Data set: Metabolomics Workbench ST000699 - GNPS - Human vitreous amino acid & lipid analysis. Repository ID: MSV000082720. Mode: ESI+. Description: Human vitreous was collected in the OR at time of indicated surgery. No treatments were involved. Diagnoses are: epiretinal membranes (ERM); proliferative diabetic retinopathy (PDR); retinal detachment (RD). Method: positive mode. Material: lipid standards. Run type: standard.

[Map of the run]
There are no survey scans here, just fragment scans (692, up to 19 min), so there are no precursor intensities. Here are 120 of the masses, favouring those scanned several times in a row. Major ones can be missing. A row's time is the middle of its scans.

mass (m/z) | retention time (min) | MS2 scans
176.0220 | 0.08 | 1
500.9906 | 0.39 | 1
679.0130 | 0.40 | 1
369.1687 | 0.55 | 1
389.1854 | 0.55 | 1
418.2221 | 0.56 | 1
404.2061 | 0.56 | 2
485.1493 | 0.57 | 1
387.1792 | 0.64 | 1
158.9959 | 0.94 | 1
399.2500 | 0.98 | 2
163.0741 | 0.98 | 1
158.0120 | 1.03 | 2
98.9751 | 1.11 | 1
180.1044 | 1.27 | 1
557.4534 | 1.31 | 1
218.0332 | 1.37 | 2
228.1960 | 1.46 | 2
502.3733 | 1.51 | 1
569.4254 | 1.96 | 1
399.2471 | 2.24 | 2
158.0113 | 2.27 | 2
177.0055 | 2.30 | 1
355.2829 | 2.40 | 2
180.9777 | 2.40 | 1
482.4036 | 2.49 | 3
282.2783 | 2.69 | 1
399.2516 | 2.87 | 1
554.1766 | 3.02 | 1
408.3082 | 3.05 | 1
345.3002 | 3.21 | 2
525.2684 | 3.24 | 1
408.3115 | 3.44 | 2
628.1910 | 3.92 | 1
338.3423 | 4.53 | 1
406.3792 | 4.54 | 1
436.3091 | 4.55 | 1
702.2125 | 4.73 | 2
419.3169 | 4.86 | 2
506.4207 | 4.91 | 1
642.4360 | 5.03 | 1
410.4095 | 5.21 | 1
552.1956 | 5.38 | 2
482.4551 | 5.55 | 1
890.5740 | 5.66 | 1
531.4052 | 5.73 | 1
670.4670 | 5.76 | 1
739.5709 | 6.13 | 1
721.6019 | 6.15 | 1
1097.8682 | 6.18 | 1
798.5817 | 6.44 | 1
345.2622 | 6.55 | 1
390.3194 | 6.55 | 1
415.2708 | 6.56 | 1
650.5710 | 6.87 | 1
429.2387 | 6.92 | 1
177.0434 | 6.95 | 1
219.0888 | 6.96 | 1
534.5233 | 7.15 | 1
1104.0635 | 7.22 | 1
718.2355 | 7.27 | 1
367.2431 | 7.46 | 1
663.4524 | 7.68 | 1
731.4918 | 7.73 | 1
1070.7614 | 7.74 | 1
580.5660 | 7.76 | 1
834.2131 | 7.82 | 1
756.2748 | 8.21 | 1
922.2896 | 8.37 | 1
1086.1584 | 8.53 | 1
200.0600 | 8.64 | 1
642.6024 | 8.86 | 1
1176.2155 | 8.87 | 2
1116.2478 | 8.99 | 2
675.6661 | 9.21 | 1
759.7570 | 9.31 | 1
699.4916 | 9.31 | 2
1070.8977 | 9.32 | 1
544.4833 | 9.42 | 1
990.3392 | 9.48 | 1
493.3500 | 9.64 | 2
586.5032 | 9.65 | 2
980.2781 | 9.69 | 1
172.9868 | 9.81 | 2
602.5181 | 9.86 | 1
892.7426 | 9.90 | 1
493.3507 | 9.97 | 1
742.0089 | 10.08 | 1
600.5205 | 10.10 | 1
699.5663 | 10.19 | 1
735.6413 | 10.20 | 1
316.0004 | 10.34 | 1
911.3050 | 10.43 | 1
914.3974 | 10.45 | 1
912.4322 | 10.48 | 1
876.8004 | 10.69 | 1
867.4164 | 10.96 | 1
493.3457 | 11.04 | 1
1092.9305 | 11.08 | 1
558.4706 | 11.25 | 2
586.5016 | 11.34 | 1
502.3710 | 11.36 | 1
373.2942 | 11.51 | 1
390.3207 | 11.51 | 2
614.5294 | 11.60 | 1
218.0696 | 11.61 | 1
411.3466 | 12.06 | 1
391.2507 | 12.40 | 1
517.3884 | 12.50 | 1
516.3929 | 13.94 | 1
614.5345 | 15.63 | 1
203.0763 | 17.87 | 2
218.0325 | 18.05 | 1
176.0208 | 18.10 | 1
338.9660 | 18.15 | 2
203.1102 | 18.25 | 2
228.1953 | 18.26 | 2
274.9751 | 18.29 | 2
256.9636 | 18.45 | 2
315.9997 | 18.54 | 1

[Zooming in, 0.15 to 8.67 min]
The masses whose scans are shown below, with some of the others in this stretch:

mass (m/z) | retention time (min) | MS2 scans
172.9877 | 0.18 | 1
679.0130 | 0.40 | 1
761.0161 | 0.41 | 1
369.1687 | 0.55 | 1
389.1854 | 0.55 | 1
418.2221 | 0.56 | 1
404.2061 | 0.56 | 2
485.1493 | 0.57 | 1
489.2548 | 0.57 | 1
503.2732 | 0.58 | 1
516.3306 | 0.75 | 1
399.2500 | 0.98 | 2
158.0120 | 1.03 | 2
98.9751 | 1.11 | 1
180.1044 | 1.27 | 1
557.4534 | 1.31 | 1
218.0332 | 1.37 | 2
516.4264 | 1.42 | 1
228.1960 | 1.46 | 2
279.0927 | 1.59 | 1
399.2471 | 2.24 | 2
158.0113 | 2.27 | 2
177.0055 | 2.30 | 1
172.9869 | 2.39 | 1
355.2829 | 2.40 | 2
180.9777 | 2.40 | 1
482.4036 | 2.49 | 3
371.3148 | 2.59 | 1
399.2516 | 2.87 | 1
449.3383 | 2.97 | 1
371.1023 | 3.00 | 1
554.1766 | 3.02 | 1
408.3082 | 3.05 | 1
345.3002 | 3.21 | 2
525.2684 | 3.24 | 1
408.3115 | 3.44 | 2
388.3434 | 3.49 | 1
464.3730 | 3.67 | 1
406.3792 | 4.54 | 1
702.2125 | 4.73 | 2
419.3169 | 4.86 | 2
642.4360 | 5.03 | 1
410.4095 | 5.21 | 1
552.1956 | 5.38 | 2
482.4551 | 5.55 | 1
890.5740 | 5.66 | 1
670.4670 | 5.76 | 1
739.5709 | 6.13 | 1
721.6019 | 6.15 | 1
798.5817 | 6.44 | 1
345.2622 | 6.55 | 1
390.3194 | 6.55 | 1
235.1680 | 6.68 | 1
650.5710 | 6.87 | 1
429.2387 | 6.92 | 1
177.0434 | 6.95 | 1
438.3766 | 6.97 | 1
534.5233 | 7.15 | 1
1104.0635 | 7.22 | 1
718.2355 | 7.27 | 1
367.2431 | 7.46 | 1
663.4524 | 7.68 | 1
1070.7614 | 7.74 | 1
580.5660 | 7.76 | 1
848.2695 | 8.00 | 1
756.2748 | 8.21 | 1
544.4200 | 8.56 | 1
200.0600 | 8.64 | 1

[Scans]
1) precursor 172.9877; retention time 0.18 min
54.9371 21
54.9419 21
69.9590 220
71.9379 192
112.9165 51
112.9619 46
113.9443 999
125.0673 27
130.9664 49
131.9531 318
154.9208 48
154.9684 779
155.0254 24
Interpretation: Reads as inorganic or metal-containing ion. Estimated probability 0.65.

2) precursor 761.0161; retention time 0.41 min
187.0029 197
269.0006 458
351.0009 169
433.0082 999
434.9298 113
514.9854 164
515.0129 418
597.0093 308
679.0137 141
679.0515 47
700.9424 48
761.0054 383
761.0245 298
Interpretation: Reads as salt cluster ion (C18H27O18Na10+). Estimated probability 0.86.

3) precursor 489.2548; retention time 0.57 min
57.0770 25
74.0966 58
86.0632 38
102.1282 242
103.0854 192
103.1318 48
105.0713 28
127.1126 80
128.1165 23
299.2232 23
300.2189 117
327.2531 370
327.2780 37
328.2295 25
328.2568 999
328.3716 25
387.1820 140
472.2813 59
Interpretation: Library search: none. No formula scored well. Small ions: 127.1126 C8H15O+, 102.1282 C6H16N+, 74.0966 C4H12N+.

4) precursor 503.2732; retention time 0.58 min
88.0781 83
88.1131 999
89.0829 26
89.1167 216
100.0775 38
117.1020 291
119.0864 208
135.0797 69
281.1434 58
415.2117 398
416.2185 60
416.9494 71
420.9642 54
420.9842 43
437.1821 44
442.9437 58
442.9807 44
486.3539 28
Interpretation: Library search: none. No formula scored well. Small ions: 119.0864 C9H11+, 117.1020 C5H13N2O+.

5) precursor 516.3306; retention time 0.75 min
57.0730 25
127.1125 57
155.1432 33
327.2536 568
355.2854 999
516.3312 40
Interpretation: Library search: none. Candidate ion formulas, none certain: C30H46NO6+ 0.79. If C30H46NO6+: assigned ions: 355.2854 C21H39O4+, 327.2536 C19H35O4+, 127.1125 C8H15O+.

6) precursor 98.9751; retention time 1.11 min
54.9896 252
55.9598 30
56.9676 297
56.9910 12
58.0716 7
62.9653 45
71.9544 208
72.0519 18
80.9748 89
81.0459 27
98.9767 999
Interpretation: Reads as inorganic or metal-containing ion. Estimated probability 0.80.

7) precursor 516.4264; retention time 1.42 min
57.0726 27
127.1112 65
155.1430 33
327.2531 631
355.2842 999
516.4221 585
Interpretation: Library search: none. Candidate ion formulas, none certain: C29H58NO6+ 0.78. If C29H58NO6+: fragment formulas: 355.2842 C21H39O4+, 327.2531 C19H35O4+, 127.1112 C8H15O+.

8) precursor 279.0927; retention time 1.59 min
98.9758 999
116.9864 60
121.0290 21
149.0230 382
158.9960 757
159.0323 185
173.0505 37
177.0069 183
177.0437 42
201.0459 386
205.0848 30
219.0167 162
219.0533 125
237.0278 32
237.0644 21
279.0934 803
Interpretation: The ion is C18H16OP+. Much of the strong signal is not assigned to this ion.

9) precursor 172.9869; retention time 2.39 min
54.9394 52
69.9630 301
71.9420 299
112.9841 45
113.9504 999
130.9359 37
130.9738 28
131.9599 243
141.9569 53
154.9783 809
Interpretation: Reads as inorganic or metal-containing ion. Estimated probability 0.80.

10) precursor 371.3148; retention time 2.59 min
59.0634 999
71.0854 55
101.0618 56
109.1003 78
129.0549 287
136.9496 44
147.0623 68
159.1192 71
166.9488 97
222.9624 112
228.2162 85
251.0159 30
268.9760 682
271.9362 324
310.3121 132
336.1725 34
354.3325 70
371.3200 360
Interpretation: The ion is C22H43O4+. This scan alone may not settle the call.

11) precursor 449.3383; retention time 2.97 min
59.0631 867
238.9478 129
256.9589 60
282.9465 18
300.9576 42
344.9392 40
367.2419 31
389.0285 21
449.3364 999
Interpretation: Tentative composition C26H45N2O4+. This ion alone may not settle the call.

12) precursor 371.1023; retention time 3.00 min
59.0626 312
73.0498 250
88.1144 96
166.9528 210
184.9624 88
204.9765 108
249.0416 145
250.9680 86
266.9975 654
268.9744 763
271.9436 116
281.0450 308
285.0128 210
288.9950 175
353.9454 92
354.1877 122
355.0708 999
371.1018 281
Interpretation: Reads as siloxane background ion. Estimated probability 0.95.

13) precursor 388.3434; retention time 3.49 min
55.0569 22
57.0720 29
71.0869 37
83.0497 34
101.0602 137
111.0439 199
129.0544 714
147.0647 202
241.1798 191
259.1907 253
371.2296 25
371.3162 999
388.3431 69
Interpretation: [M+NH4]+ of C22H42O4; best candidate, uncertain: Di(2-ethylhexyl) adipate, CCCCC(CC)COC(=O)CCCCC(=O)OCC(CC)CCCC. Estimated probability 0.53. Class: Fatty Acyls.
Fragment ions: 388.3431: C22H46NO4+ (precursor); 371.3162: C22H43O4+; 259.1907: C14H27O4+; 147.0647: C6H11O4+; 129.0544: C6H9O3+; 111.0439: C6H7O2+; 101.0602: C5H9O2+
Possible structures for C22H42O4 [M+NH4]+ (probability): Di(2-ethylhexyl) adipate, CCCCC(CC)COC(=O)CCCCC(=O)OCC(CC)CCCC, p=0.53; Dioctyl adipate, CCCCCCCCOC(=O)CCCCC(=O)OCCCCCCCC, p=0.07; none of these, p=0.40

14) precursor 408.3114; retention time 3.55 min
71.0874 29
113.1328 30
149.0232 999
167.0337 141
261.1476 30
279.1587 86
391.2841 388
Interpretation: Ion C24H42NO4+, likely [M+NH4]+ of C24H38O4; structure open. Estimated probability 0.87. Class: Benzene and substituted derivatives.
Fragment ions: 391.2841: C24H39O4+; 279.1587: C16H23O4+; 167.0337: C8H7O4+; 149.0232: C8H5O3+

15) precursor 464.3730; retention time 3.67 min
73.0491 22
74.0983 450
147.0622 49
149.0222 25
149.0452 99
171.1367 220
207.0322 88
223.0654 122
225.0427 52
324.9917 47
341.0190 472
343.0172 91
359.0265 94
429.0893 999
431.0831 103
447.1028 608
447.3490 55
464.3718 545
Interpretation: Reads as siloxane background ion. Estimated probability 0.95.

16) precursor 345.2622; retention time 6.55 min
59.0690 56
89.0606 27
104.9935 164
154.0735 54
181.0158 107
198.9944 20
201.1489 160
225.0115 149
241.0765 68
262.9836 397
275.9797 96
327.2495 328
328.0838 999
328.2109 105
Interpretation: Tentative composition C19H37O5+. Much of the strong signal is not assigned to this ion.

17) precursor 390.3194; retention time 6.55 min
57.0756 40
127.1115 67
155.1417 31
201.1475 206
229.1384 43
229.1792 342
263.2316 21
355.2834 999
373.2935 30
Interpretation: Tentative composition C21H44NO5+.
Fragment ions: 355.2834: C21H39O4+; 229.1792: C13H25O3+; 127.1115: C8H15O+

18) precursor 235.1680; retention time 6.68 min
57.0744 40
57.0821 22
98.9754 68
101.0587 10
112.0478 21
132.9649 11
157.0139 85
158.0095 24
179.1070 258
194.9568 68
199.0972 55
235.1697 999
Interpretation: Ion C15H23O2+, likely [M+H]+ of C15H22O2; structure open.

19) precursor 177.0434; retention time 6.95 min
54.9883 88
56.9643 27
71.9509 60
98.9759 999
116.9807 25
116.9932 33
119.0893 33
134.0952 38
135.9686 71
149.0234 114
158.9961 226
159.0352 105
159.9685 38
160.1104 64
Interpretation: Reads as metal adduct ion. Estimated probability 0.84.

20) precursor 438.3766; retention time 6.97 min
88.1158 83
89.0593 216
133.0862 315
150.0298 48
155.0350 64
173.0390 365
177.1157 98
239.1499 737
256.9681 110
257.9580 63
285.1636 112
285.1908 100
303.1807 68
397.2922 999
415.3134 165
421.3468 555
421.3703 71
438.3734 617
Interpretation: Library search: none. No formula scored well. Small ions: 133.0862 C6H13O3+, 89.0593 C4H9O2+.

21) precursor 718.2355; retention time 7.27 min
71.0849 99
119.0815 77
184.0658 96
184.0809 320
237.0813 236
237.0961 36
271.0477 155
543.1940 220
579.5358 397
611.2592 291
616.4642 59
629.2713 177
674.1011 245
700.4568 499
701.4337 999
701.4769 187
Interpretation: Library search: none. No formula scored well. Small ions: 119.0815 C4H11N2O2+, 71.0849 C5H11+.

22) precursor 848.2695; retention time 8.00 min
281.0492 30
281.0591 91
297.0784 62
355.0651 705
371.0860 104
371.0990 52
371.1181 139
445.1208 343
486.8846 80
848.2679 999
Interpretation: Reads as siloxane background ion. This scan alone may not settle the call. Estimated probability 0.93.

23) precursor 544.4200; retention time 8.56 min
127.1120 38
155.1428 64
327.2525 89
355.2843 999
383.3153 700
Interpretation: Tentative composition C30H58NO7+.
Fragment ions: 383.3153: C23H43O4+; 355.2843: C21H39O4+; 327.2525: C19H35O4+; 155.1428: C10H19O+

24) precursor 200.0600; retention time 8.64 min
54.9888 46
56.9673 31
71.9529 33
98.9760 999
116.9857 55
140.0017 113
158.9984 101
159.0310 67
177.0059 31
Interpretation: Reads as calcium adduct ion (CaC7H14NO3+). Estimated probability 0.58.

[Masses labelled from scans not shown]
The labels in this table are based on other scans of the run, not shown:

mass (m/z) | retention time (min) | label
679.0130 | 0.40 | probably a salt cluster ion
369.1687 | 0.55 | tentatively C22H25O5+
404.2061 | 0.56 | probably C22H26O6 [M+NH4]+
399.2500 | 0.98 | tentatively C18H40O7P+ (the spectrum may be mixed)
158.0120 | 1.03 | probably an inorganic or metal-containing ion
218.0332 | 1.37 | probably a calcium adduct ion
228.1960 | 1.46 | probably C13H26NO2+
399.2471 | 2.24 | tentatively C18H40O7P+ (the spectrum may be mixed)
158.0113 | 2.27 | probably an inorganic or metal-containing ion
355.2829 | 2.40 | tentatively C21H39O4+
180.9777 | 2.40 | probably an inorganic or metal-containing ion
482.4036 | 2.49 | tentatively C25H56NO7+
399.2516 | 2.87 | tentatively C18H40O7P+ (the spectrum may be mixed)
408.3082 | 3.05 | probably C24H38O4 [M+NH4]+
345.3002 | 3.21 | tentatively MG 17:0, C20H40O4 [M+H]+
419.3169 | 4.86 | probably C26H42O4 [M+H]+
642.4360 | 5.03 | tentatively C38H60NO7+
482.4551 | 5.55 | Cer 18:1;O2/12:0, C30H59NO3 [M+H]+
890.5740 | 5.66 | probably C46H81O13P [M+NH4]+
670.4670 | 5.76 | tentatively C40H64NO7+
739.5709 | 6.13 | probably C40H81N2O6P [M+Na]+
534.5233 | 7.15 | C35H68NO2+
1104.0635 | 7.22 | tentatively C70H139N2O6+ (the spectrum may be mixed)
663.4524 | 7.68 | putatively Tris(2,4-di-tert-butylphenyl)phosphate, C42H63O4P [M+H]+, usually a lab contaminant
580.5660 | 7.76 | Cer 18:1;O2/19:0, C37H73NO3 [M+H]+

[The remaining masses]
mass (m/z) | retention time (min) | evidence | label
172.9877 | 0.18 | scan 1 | probably an inorganic or metal-containing ion
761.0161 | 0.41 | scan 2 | probably a salt cluster ion
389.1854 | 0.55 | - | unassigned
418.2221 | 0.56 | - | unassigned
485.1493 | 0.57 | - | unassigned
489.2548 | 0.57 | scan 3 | unassigned
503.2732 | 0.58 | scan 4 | unassigned
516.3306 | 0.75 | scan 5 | unassigned
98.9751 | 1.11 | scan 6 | probably an inorganic or metal-containing ion
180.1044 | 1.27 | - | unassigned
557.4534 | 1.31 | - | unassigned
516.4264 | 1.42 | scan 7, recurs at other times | unassigned (perhaps background, or a peak's tail)
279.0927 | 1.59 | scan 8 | probably C18H16OP+ (the spectrum may be mixed)
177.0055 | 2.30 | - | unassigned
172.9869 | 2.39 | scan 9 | probably an inorganic or metal-containing ion
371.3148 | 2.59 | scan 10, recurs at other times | probably C22H43O4+ (perhaps background, or a peak's tail)
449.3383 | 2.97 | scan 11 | tentatively C26H45N2O4+
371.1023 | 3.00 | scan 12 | probably a siloxane background ion
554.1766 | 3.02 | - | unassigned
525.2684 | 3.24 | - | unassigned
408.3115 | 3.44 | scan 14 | probably C24H38O4 [M+NH4]+
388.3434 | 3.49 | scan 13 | tentatively Di(2-ethylhexyl) adipate, C22H42O4 [M+NH4]+, usually a lab contaminant
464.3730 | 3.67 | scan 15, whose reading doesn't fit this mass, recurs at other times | unassigned (perhaps background, or a peak's tail)
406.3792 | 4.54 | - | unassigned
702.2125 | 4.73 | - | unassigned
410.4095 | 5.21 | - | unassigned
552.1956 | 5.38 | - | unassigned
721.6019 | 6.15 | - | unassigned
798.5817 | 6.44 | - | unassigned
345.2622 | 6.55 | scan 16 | tentatively C19H37O5+ (the spectrum may be mixed)
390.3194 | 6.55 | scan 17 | tentatively C21H44NO5+
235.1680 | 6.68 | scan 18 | probably C15H22O2 [M+H]+
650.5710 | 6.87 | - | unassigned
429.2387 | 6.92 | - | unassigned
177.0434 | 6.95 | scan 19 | probably a metal adduct ion
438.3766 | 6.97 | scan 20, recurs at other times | unassigned (perhaps background, or a peak's tail)
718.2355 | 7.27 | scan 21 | unassigned
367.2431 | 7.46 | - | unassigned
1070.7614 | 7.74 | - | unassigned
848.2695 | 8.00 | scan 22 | probably a siloxane background ion
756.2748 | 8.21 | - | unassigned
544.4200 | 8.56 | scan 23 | tentatively C30H58NO7+
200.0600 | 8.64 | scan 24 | probably a calcium adduct ion